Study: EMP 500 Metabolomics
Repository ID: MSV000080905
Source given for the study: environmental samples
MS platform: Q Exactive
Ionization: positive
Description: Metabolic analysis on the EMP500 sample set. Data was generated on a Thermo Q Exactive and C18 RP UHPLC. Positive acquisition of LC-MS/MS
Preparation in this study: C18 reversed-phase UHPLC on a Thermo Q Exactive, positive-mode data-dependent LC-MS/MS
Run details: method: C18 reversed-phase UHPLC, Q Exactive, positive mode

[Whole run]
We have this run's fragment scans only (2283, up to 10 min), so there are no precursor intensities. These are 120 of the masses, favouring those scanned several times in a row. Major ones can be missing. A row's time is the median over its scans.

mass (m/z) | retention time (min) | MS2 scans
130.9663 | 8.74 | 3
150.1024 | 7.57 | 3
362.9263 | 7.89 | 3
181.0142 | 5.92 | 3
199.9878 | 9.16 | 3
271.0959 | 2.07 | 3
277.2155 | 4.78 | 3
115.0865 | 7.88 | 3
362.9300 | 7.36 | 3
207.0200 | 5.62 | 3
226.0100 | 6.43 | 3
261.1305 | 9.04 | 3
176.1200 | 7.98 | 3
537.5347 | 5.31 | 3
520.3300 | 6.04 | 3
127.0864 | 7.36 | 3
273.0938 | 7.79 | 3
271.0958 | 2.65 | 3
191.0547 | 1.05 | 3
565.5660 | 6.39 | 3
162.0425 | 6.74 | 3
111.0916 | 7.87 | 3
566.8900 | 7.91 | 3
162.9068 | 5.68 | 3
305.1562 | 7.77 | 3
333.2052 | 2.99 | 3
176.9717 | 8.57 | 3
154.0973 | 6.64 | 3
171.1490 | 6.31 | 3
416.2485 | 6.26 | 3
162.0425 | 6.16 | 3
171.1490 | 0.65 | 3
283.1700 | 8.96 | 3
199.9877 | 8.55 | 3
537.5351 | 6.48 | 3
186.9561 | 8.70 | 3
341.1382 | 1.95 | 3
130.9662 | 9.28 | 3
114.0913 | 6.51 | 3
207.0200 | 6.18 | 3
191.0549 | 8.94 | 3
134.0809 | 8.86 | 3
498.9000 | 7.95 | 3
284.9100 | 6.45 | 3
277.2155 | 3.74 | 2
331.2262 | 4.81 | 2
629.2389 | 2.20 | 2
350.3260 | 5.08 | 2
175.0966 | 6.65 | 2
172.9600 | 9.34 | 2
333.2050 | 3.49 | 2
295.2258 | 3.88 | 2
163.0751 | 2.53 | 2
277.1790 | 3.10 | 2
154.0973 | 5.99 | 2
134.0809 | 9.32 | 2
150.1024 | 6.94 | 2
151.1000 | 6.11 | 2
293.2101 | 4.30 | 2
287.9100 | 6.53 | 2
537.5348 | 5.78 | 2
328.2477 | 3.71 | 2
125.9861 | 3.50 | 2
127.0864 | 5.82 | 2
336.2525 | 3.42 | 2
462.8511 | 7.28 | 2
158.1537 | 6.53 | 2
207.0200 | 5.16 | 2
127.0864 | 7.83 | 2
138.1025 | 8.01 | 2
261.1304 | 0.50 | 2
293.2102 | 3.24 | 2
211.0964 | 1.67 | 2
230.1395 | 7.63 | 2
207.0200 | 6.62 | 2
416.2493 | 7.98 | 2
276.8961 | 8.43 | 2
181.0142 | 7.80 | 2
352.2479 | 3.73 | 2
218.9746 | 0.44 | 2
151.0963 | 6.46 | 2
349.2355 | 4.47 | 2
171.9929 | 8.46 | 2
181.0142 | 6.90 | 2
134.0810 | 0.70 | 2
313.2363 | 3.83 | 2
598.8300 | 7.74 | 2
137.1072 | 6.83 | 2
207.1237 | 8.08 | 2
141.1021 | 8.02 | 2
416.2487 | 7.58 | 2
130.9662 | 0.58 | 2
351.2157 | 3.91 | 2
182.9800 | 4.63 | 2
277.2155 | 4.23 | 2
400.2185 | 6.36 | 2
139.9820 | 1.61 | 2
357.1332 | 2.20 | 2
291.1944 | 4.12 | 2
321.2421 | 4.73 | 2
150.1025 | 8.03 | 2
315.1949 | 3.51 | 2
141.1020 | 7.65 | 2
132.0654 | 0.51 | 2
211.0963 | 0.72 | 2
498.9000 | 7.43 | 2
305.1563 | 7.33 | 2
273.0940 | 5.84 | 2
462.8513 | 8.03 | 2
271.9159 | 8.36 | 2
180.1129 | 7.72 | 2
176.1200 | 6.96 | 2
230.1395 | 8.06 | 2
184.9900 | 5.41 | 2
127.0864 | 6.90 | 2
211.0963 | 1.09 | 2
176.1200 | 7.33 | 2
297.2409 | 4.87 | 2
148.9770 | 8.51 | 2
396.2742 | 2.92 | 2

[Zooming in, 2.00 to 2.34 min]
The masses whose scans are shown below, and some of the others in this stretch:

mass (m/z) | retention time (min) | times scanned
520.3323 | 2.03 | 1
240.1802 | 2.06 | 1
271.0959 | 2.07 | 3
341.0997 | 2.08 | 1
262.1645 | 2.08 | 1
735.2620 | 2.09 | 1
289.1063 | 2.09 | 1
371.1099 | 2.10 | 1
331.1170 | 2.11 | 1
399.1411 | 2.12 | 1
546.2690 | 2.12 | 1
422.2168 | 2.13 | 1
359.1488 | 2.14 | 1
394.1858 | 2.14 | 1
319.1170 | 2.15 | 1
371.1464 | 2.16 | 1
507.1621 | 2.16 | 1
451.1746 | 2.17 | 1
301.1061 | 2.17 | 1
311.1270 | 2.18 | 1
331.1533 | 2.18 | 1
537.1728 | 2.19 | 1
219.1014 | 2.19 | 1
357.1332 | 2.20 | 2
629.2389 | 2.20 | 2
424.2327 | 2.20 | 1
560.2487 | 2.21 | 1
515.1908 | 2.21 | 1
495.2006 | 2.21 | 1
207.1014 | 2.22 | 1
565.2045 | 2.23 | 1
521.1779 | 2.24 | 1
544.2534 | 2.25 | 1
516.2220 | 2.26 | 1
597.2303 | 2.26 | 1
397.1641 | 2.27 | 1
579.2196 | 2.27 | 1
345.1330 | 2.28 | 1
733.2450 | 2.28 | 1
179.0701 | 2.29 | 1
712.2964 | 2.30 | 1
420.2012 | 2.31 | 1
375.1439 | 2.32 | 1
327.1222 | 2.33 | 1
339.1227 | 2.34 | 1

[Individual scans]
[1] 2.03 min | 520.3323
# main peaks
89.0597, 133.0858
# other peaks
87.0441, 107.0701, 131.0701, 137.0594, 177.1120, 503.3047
Putatively undecaethylene glycol (C22H46O12, [M+NH4]+): OCCOCCOCCOCCOCCOCCOCCOCCOCCOCCOCCO.
Assigned peaks:
  503.3047 C22H47O12+ loss of NH3
  177.1120 C8H17O4+ (*CCOCCOCCOCCO)
  133.0858 C6H13O3+ (*CCOCCOCCO)
  131.0701 C6H11O3+
  89.0597 C4H9O2+ (*CCOCCO)
  87.0441 C4H7O2+

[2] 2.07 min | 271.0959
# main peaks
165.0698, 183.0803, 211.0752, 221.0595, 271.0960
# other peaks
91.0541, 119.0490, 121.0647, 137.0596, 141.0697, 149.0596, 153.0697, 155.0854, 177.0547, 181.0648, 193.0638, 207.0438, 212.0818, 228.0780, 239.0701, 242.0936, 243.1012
Ion formula C16H15O4+; adduct and structure open. Likely class: Stilbenes.
Assigned peaks:
  271.0960 C16H15O4+ (precursor)
  243.1012 C15H15O3+ loss of CO
  242.0936 C15H14O3+•
  239.0701 C15H11O3+ loss of CH4O
  228.0780 C14H12O3+•
  221.0595 C15H9O2+
  211.0752 C14H11O2+ loss of C2H4O2
  193.0638 C14H9O+ loss of C2H6O3
  183.0803 C13H11O+ loss of C3H4O3
  181.0648 C13H9O+ loss of C3H6O3
  177.0547 C10H9O3+ loss of C6H6O
  165.0698 C13H9+
  155.0854 C12H11+
  153.0697 C12H9+
  149.0596 C9H9O2+
  141.0697 C11H9+
  137.0596 C8H9O2+
  121.0647 C8H9O+
  119.0490 C8H7O+
  91.0541 C7H7+

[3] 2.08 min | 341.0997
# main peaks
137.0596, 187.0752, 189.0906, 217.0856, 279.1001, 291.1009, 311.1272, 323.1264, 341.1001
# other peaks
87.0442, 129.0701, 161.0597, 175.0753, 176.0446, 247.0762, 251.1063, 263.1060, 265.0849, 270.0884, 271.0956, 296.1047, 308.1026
Tentative composition C17H18NaO6+. This ion alone may not settle the call.
Assigned peaks:
  341.1001 C17H18NaO6+ (precursor)
  271.0956 C16H15O4+ loss of CH3NaO2
  270.0884 C16H14O4+•
  265.0849 C17H13O3+
  217.0856 C13H13O3+
  189.0906 C12H13O2+
  187.0752 C12H11O2+
  176.0446 C8H9NaO3+•
  175.0753 C11H11O2+
  161.0597 C10H9O2+
  137.0596 C8H9O2+
  129.0701 C10H9+
  87.0442 C4H7O2+

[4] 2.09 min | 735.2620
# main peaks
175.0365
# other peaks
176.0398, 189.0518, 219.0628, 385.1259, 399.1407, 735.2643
Tentative composition C37H44NaO14+.
Assigned peaks:
  735.2643 C37H44NaO14+ (precursor)
  399.1407 C20H24NaO7+
  385.1259 C19H22NaO7+
  219.0628 C10H12NaO4+
  189.0518 C9H10NaO3+
  175.0365 C8H8NaO3+
Chance of each structure for C37H44O14 [M+Na]+:
  0.13 COc1cc(C(O)C(CO)Oc2ccc(C(O)C(CO)Oc3ccc(C(O)C(CO)c4ccc(O)c(OC)c4)cc3OC)cc2OC)ccc1O
  0.87 not listed

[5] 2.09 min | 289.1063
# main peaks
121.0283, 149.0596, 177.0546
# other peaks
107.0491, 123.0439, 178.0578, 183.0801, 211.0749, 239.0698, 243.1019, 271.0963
C16H17O5+; most likely C16H16O5 as [M+H]+. No structure assigned.
Assigned peaks:
  271.0963 C16H15O4+ loss of H2O
  243.1019 C15H15O3+ loss of CH2O2
  211.0749 C14H11O2+ loss of C2H6O3
  177.0546 C10H9O3+
  149.0596 C9H9O2+
  121.0283 C7H5O2+
Chance of each structure for C16H16O5 [M+H]+:
  0.09 COc1cc(C=CC(=O)C2=CCC(=O)CC2O)ccc1O
  0.08 COc1cc(C=CC(=O)C2C(=O)CC=CC2O)ccc1O
  0.06 COc1ccc(CC(O)C(=O)c2ccc(O)cc2)c(O)c1
  0.77 not listed

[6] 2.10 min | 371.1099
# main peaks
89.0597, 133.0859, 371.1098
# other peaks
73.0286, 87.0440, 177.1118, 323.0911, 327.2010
Low-mass fragments fit 133.0859 C6H13O3+, 89.0597 C4H9O2+, 87.0440 C4H7O2+, 73.0286 C3H5O2+.

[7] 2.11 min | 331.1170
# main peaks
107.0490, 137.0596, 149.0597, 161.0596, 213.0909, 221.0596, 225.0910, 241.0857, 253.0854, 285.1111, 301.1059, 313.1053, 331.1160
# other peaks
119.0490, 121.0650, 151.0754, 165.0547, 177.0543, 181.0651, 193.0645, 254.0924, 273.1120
C18H19O6+; most likely C18H18O6 as [M+H]+. No structure assigned.
Assigned peaks:
  331.1160 C18H19O6+ (precursor)
  301.1059 C17H17O5+ loss of CH2O
  285.1111 C17H17O4+ loss of CH2O2
  273.1120 C16H17O4+ loss of C2H2O2
  253.0854 C16H13O3+ loss of C2H6O3
  241.0857 C15H13O3+ loss of C3H6O3
  225.0910 C15H13O2+
  221.0596 C15H9O2+
  213.0909 C14H13O2+
  193.0645 C14H9O+
  181.0651 C13H9O+
  177.0543 C10H9O3+
  165.0547 C9H9O3+
  161.0596 C10H9O2+
  151.0754 C9H11O2+
  149.0597 C9H9O2+
  137.0596 C8H9O2+
  121.0650 C8H9O+
  119.0490 C8H7O+
  107.0490 C7H7O+
Chance of each structure for C18H18O6 [M+H]+:
  0.18 Ficusal, COc1cc(C2Oc3c(OC)cc(C=O)cc3C2CO)ccc1O
  0.05 COc1cc(O)cc(C2Oc3c(OC)cc(C=O)cc3C2CO)c1
  0.05 3,4-bis(4-hydroxy-3-methoxyphenyl)oxolan-2-one, COc1cc(C2COC(=O)C2c2ccc(O)c(OC)c2)ccc1O
  0.72 not listed

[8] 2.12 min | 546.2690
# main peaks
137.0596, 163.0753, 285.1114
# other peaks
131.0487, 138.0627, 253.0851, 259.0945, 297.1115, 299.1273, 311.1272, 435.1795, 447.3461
Tentative formulas, best first: C29H40NO9+ 0.69. Under C29H40NO9+: fragment formulas: 435.1795 C26H27O6+, 311.1272 C19H19O4+, 297.1115 C18H17O4+, 285.1114 C17H17O4+, 163.0753 C10H11O2+, 137.0596 C8H9O2+, 131.0487 C9H7O+.

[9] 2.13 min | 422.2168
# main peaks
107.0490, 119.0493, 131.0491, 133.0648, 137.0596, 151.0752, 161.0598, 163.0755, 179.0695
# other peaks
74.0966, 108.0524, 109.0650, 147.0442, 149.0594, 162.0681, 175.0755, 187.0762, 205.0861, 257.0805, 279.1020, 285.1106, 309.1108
[M+NH4]+ of C22H28O7; a weak lead is COCC=Cc1ccc(OC(CO)C(OC)c2ccc(O)c(OC)c2)c(OC)c1 or something close to it.
Assigned peaks:
  309.1108 C19H17O4+
  205.0861 C12H13O3+
  187.0762 C12H11O2+
  179.0695 C10H11O3+
  175.0755 C11H11O2+
  163.0755 C10H11O2+
  161.0598 C10H9O2+
  151.0752 C9H11O2+
  149.0594 C9H9O2+
  147.0442 C9H7O2+
  137.0596 C8H9O2+
  133.0648 C9H9O+
  131.0491 C9H7O+
  119.0493 C8H7O+
  109.0650 C7H9O+
  107.0490 C7H7O+
Chance of each structure for C22H28O7 [M+NH4]+:
  0.21 COCC=Cc1ccc(OC(CO)C(OC)c2ccc(O)c(OC)c2)c(OC)c1
  0.05 CCOC(c1ccc(O)c(OC)c1)C(CO)Oc1ccc(C=CCO)cc1OC (in silico)
  0.74 not listed

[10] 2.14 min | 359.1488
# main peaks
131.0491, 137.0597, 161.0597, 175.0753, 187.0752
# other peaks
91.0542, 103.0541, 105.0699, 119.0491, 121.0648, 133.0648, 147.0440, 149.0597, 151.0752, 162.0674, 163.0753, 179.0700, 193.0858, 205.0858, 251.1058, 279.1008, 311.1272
[M+H-H2O]+ of C20H24O7; a weak lead is COc1cc(C(O)C(CO)Oc2ccc(C=CCO)cc2OC)ccc1O or something close to it.
Assigned peaks:
  311.1272 C19H19O4+ loss of CH4O2
  279.1008 C18H15O3+
  251.1058 C17H15O2+
  205.0858 C12H13O3+
  193.0858 C11H13O3+
  187.0752 C12H11O2+
  179.0700 C10H11O3+
  175.0753 C11H11O2+
  163.0753 C10H11O2+
  161.0597 C10H9O2+
  151.0752 C9H11O2+
  149.0597 C9H9O2+
  147.0440 C9H7O2+
  137.0597 C8H9O2+
  133.0648 C9H9O+
  131.0491 C9H7O+
  121.0648 C8H9O+
  119.0491 C8H7O+
  105.0699 C8H9+
  103.0541 C8H7+
  91.0542 C7H7+
Chance of each structure for C20H24O7 [M+H-H2O]+:
  0.35 COc1cc(C(O)C(CO)Oc2ccc(C=CCO)cc2OC)ccc1O
  0.65 not listed

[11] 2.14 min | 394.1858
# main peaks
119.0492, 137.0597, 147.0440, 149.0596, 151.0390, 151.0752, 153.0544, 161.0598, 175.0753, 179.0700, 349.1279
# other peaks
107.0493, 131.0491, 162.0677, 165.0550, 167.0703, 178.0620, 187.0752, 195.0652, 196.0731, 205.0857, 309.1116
Elutes with scan 10, and together they fit one molecule, C20H24O7, as [M+H-H2O]+ there and [M+NH4]+ here. [M+NH4]+ of C20H24O7; a weak lead is COc1cc(C(O)C(CO)Oc2ccc(C=CCO)cc2OC)ccc1O or something close to it.
Assigned peaks:
  349.1279 C18H21O7+ loss of C2H7N
  309.1116 C19H17O4+
  205.0857 C12H13O3+
  196.0731 C10H12O4+•
  195.0652 C10H11O4+
  187.0752 C12H11O2+
  179.0700 C10H11O3+
  178.0620 C10H10O3+•
  175.0753 C11H11O2+
  167.0703 C9H11O3+
  165.0550 C9H9O3+
  162.0677 C10H10O2+•
  161.0598 C10H9O2+
  153.0544 C8H9O3+
  151.0752 C9H11O2+
  151.0390 C8H7O3+
  149.0596 C9H9O2+
  147.0440 C9H7O2+
  137.0597 C8H9O2+
  131.0491 C9H7O+
  119.0492 C8H7O+
  107.0493 C7H7O+
Chance of each structure for C20H24O7 [M+NH4]+:
  0.40 COc1cc(C(O)C(CO)Oc2ccc(C=CCO)cc2OC)ccc1O
  0.05 COc1cc(C(O)CC(O)Oc2ccc(C=CCO)cc2OC)ccc1O
  0.55 not listed

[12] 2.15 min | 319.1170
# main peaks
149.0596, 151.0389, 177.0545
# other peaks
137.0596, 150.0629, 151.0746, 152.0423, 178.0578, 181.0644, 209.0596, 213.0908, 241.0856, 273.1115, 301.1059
C17H19O6+; most likely C17H18O6 as [M+H]+. No structure assigned.
Assigned peaks:
  301.1059 C17H17O5+ loss of H2O
  273.1115 C16H17O4+ loss of CH2O2
  241.0856 C15H13O3+ loss of C2H6O3
  213.0908 C14H13O2+
  177.0545 C10H9O3+
  151.0389 C8H7O3+
  149.0596 C9H9O2+
  137.0596 C8H9O2+
Chance of each structure for C17H18O6 [M+H]+:
  0.41 COc1cc(C(=O)C(CO)c2ccc(O)c(OC)c2)ccc1O
  0.18 Erone, COc1cc(C(=O)C(CO)Oc2ccccc2OC)ccc1O
  0.07 COc1ccc(C(=O)C(O)Cc2ccc(O)c(OC)c2)c(O)c1
  0.04 COc1ccc(O)c(C(=O)C(CO)c2ccc(OC)c(O)c2)c1
  0.30 not listed

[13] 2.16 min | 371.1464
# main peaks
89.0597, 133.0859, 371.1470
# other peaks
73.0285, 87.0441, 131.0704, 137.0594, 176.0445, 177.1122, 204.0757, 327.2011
Tentative composition C19H24NaO6+. This ion alone may not settle the call.
Assigned peaks:
  371.1470 C19H24NaO6+ (precursor)
  204.0757 C10H13NaO3+•
  177.1122 C8H17O4+
  133.0859 C6H13O3+
  89.0597 C4H9O2+
  87.0441 C4H7O2+
  73.0285 C3H5O2+

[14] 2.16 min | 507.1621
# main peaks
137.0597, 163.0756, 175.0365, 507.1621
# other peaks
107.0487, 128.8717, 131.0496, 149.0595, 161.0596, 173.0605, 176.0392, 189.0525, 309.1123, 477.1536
Tentative formulas, best first: C26H28NaO9+ 0.12. Losses from the precursor: CH2O to 477.1536.

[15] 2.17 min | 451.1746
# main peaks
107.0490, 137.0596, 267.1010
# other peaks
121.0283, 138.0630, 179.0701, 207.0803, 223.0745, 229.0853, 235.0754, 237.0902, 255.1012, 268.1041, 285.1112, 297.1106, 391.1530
C26H27O7+; most likely C26H26O7 as [M+H]+. No structure assigned.
Assigned peaks:
  391.1530 C24H23O5+ loss of C2H4O2
  285.1112 C17H17O4+
  267.1010 C17H15O3+
  255.1012 C16H15O3+
  137.0596 C8H9O2+
  107.0490 C7H7O+
Chance of each structure for C26H26O7 [M+H]+:
  0.50 COc1cc(C2Oc3cc(OCCO)c4c(c3CC2O)CCc2cc(O)ccc2-4)ccc1O
  0.50 not listed

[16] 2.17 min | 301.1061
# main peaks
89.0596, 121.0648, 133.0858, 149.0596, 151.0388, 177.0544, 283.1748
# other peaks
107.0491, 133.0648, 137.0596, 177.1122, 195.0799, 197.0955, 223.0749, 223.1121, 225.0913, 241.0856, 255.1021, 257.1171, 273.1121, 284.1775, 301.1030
Ion formula C17H17O5+; adduct and structure open.
Assigned peaks:
  273.1121 C16H17O4+ loss of CO
  257.1171 C16H17O3+ loss of CO2
  255.1021 C16H15O3+ loss of CH2O2
  241.0856 C15H13O3+ loss of C2H4O2
  225.0913 C15H13O2+ loss of C2H4O3
  223.1121 C16H15O+ loss of CH2O4
  223.0749 C15H11O2+ loss of C2H6O3
  197.0955 C14H13O+
  195.0799 C14H11O+
  177.0544 C10H9O3+
  151.0388 C8H7O3+
  149.0596 C9H9O2+
  137.0596 C8H9O2+
  133.0648 C9H9O+
  121.0648 C8H9O+
  107.0491 C7H7O+

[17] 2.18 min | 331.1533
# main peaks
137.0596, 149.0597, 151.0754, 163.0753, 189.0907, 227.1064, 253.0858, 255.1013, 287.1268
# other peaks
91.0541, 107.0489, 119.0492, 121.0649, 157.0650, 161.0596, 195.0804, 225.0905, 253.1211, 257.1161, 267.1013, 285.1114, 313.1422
Ion formula C19H23O5+; adduct and structure open.
Assigned peaks:
  313.1422 C19H21O4+ loss of H2O
  287.1268 C17H19O4+ loss of C2H4O
  285.1114 C17H17O4+ loss of C2H6O
  267.1013 C17H15O3+
  257.1161 C16H17O3+ loss of C3H6O2
  255.1013 C16H15O3+ loss of C3H8O2
  253.0858 C16H13O3+
  227.1064 C15H15O2+
  225.0905 C15H13O2+
  195.0804 C14H11O+
  189.0907 C12H13O2+
  163.0753 C10H11O2+
  161.0596 C10H9O2+
  157.0650 C11H9O+
  151.0754 C9H11O2+
  149.0597 C9H9O2+
  137.0596 C8H9O2+
  121.0649 C8H9O+
  119.0492 C8H7O+
  107.0489 C7H7O+
  91.0541 C7H7+

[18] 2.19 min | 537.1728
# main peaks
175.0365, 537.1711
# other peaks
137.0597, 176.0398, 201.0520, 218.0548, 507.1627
C27H30NaO10+; most likely C27H30O10 as [M+Na]+. No structure assigned.
Assigned peaks:
  537.1711 C27H30NaO10+ (precursor)
  507.1627 C26H28NaO9+ loss of CH2O
  175.0365 C8H8NaO3+
  137.0597 C8H9O2+
Chance of each structure for C27H30O10 [M+Na]+:
  0.23 COc1cc(C(CO)C(=O)c2ccc(OC(CO)C(O)c3ccc(O)c(OC)c3)c(OC)c2)ccc1O
  0.77 not listed

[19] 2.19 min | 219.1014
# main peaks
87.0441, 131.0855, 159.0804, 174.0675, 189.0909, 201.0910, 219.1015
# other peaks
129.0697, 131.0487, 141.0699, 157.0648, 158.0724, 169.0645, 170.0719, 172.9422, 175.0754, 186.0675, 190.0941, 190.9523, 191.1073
Ion formula C13H15O3+; adduct and structure open.
Assigned peaks:
  219.1015 C13H15O3+ (precursor)
  201.0910 C13H13O2+ loss of H2O
  191.1073 C12H15O2+ loss of CO
  189.0909 C12H13O2+ loss of CH2O
  175.0754 C11H11O2+ loss of C2H4O
  174.0675 C11H10O2+•
  169.0645 C12H9O+
  159.0804 C11H11O+ loss of C2H4O2
  157.0648 C11H9O+ loss of C2H6O2
  141.0699 C11H9+ loss of C2H6O3
  131.0855 C10H11+ loss of C3H4O3
  129.0697 C10H9+ loss of C3H6O3
  87.0441 C4H7O2+

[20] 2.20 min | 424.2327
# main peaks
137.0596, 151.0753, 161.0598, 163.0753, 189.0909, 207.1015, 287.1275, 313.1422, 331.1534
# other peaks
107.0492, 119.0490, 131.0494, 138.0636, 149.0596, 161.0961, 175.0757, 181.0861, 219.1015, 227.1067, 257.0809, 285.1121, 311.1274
Tentative composition C22H34NO7+.
Assigned peaks:
  331.1534 C19H23O5+
  313.1422 C19H21O4+
  311.1274 C19H19O4+
  227.1067 C15H15O2+
  219.1015 C13H15O3+
  207.1015 C12H15O3+
  189.0909 C12H13O2+
  181.0861 C10H13O3+
  175.0757 C11H11O2+
  163.0753 C10H11O2+
  161.0961 C11H13O+
  161.0598 C10H9O2+
  151.0753 C9H11O2+
  149.0596 C9H9O2+
  137.0596 C8H9O2+
  131.0494 C9H7O+
  119.0490 C8H7O+
  107.0492 C7H7O+

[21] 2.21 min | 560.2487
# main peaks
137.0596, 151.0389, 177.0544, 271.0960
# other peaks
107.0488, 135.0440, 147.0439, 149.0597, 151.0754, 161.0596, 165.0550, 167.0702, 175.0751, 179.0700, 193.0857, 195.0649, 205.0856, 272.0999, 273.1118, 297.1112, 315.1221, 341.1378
Tentative formulas, best first: C29H38NO10+ 0.57. Top candidate: [M+NH4]+ of C29H34O10. Under C29H38NO10+: fragments: 341.1378 C20H21O5+, 315.1221 C18H19O5+, 297.1112 C18H17O4+, 273.1118 C16H17O4+, 271.0960 C16H15O4+, 205.0856 C12H13O3+, 195.0649 C10H11O4+, 193.0857 C11H13O3+, 179.0700 C10H11O3+, 177.0544 C10H9O3+, 175.0751 C11H11O2+, 167.0702 C9H11O3+, 165.0550 C9H9O3+, 161.0596 C10H9O2+, 151.0754 C9H11O2+, 151.0389 C8H7O3+, 149.0597 C9H9O2+, 147.0439 C9H7O2+, 137.0596 C8H9O2+, 135.0440 C8H7O2+, 107.0488 C7H7O+.

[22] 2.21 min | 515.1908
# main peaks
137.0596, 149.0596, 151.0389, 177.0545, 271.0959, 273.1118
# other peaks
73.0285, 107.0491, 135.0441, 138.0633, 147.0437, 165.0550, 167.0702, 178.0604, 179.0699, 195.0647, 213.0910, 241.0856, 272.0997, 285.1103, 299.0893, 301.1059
Comes out with scan 18, and the two masses fit one molecule, C27H30O10, as [M+Na]+ there and [M+H]+ here. So this ion is probably C27H31O10+.
Assigned peaks:
  301.1059 C17H17O5+
  273.1118 C16H17O4+
  271.0959 C16H15O4+
  241.0856 C15H13O3+
  213.0910 C14H13O2+
  195.0647 C10H11O4+
  179.0699 C10H11O3+
  177.0545 C10H9O3+
  167.0702 C9H11O3+
  165.0550 C9H9O3+
  151.0389 C8H7O3+
  149.0596 C9H9O2+
  147.0437 C9H7O2+
  137.0596 C8H9O2+
  135.0441 C8H7O2+
  107.0491 C7H7O+
  73.0285 C3H5O2+
Chance of each structure for C27H30O10 [M+H]+:
  0.34 COc1cc(C(CO)C(=O)c2ccc(OC(CO)C(O)c3ccc(O)c(OC)c3)c(OC)c2)ccc1O
  0.66 not listed

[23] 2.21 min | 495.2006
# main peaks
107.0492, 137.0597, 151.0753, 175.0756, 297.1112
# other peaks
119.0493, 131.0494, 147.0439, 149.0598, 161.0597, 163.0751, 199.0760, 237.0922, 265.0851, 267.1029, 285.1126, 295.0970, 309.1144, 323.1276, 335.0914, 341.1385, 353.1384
Tentative composition C28H31O8+.
Assigned peaks:
  353.1384 C21H21O5+
  341.1385 C20H21O5+
  335.0914 C20H15O5+
  323.1276 C20H19O4+
  297.1112 C18H17O4+
  295.0970 C18H15O4+
  285.1126 C17H17O4+
  265.0851 C17H13O3+
  199.0760 C13H11O2+
  175.0756 C11H11O2+
  163.0751 C10H11O2+
  161.0597 C10H9O2+
  151.0753 C9H11O2+
  149.0598 C9H9O2+
  147.0439 C9H7O2+
  137.0597 C8H9O2+
  131.0494 C9H7O+
  119.0493 C8H7O+
  107.0492 C7H7O+

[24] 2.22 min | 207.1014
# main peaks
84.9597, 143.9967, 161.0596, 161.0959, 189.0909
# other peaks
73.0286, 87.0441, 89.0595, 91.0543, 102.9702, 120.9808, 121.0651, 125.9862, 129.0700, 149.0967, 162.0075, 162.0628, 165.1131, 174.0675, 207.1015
Tentative composition C12H15O3+. Much of the strong signal is not assigned to this ion.

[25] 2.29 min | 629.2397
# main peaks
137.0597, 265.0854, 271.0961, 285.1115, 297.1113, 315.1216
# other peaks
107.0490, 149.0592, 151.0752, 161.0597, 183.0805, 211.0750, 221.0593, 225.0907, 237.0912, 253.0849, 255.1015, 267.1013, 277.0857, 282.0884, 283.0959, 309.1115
Tentative composition C36H37O10+.
Assigned peaks:
  315.1216 C18H19O5+
  309.1115 C19H17O4+
  297.1113 C18H17O4+
  285.1115 C17H17O4+
  283.0959 C17H15O4+
  277.0857 C18H13O3+
  271.0961 C16H15O4+
  267.1013 C17H15O3+
  265.0854 C17H13O3+
  255.1015 C16H15O3+
  253.0849 C16H13O3+
  237.0912 C16H13O2+
  225.0907 C15H13O2+
  221.0593 C15H9O2+
  211.0750 C14H11O2+
  183.0805 C13H11O+
  161.0597 C10H9O2+
  151.0752 C9H11O2+
  149.0592 C9H9O2+
  137.0597 C8H9O2+
  107.0490 C7H7O+

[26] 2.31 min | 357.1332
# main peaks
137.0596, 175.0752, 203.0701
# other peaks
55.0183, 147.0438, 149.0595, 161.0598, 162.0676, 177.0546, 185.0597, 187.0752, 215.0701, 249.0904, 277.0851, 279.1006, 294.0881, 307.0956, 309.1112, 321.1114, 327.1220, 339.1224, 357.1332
Ion formula C20H21O6+; adduct and structure open.
Assigned peaks:
  357.1332 C20H21O6+ (precursor)
  339.1224 C20H19O5+ loss of H2O
  327.1220 C19H19O5+ loss of CH2O
  321.1114 C20H17O4+ loss of 2 H2O
  309.1112 C19H17O4+ loss of CH4O2
  307.0956 C19H15O4+
  279.1006 C18H15O3+ loss of C2H6O3
  277.0851 C18H13O3+
  249.0904 C17H13O2+
  215.0701 C13H11O3+
  203.0701 C12H11O3+
  187.0752 C12H11O2+
  185.0597 C12H9O2+
  177.0546 C10H9O3+
  175.0752 C11H11O2+
  161.0598 C10H9O2+
  149.0595 C9H9O2+
  147.0438 C9H7O2+
  137.0596 C8H9O2+
  55.0183 C3H3O+

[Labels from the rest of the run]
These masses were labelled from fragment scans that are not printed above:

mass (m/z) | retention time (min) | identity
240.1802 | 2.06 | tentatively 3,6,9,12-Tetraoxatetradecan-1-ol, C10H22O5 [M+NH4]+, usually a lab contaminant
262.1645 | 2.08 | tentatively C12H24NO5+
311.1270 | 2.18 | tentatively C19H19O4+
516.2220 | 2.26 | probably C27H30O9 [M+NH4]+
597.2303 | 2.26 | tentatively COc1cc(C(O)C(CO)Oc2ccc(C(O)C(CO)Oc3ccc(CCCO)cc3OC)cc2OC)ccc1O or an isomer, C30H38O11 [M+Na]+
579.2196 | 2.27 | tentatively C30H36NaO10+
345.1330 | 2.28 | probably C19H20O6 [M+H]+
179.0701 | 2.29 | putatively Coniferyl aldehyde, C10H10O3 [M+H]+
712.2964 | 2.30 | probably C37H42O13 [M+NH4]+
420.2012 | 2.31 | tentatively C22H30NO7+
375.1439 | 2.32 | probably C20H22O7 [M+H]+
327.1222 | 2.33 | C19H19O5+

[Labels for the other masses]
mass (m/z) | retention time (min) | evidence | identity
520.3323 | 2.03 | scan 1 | putatively undecaethylene glycol, C22H46O12 [M+NH4]+, usually a lab contaminant
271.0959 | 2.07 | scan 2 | C16H15O4+
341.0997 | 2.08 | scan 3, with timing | probably [M+Na]+ of the molecule that gives 319.1170 (C17H18O6)
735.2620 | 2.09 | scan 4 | tentatively C37H44NaO14+
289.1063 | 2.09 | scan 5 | probably C16H16O5 [M+H]+
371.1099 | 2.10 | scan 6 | not assigned
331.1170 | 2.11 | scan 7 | probably C18H18O6 [M+H]+
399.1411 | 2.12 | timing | probably [M+Na]+ of the molecule that gives 394.1858 (tentatively COc1cc(C(O)C(CO)Oc2ccc(C=CCO)cc2OC)ccc1O or an isomer)
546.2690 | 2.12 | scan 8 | not assigned
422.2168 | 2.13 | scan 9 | tentatively COCC=Cc1ccc(OC(CO)C(OC)c2ccc(O)c(OC)c2)c(OC)c1 or an isomer, C22H28O7 [M+NH4]+
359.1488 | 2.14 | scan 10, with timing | probably [M+H-H2O]+ of the molecule that gives 394.1858 (tentatively COc1cc(C(O)C(CO)Oc2ccc(C=CCO)cc2OC)ccc1O or an isomer)
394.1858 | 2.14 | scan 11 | tentatively COc1cc(C(O)C(CO)Oc2ccc(C=CCO)cc2OC)ccc1O or an isomer, C20H24O7 [M+NH4]+
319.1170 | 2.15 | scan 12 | probably C17H18O6 [M+H]+
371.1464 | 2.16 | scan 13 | tentatively C19H24NaO6+
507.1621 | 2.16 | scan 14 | not assigned
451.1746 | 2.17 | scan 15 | probably C26H26O7 [M+H]+
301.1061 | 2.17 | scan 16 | C17H17O5+
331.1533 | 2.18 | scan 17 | C19H23O5+
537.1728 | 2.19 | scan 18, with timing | probably [M+Na]+ of the molecule that gives 515.1908 (C27H30O10)
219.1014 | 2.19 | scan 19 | C13H15O3+
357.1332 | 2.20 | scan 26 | C20H21O6+
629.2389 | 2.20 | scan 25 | tentatively C36H37O10+
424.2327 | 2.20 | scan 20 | tentatively C22H34NO7+
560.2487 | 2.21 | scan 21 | not assigned
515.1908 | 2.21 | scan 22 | probably C27H30O10 [M+H]+
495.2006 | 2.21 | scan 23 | tentatively C28H31O8+
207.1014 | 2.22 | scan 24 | tentatively C12H15O3+ (the spectrum may be mixed)
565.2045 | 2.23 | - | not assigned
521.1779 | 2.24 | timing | probably [M+Na]+ of the molecule that gives 516.2220 (C27H30O9)
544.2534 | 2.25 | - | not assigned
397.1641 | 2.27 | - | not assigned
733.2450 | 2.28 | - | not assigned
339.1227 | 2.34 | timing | probably [M+H-2H2O]+ of the molecule that gives 375.1439 (C20H22O7)

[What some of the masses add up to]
- At 2.14 min, 3 masses probably come from one molecule, tentatively COc1cc(C(O)C(CO)Oc2ccc(C=CCO)cc2OC)ccc1O or an isomer (C20H24O7): 394.1858 [M+NH4]+, 399.1411 [M+Na]+ and 359.1488 [M+H-H2O]+.
- At 2.15 min, 2 masses probably come from one molecule, C17H18O6: 319.1170 [M+H]+ and 341.0997 [M+Na]+.
- At 2.21 min, 2 masses probably come from one molecule, C27H30O10: 515.1908 [M+H]+ and 537.1728 [M+Na]+.
- At 2.26 min, 2 masses probably come from one molecule, C27H30O9: 516.2220 [M+NH4]+ and 521.1779 [M+Na]+.
- At 2.32 min, 2 masses probably come from one molecule, C20H22O7: 375.1439 [M+H]+ and 339.1227 [M+H-2H2O]+.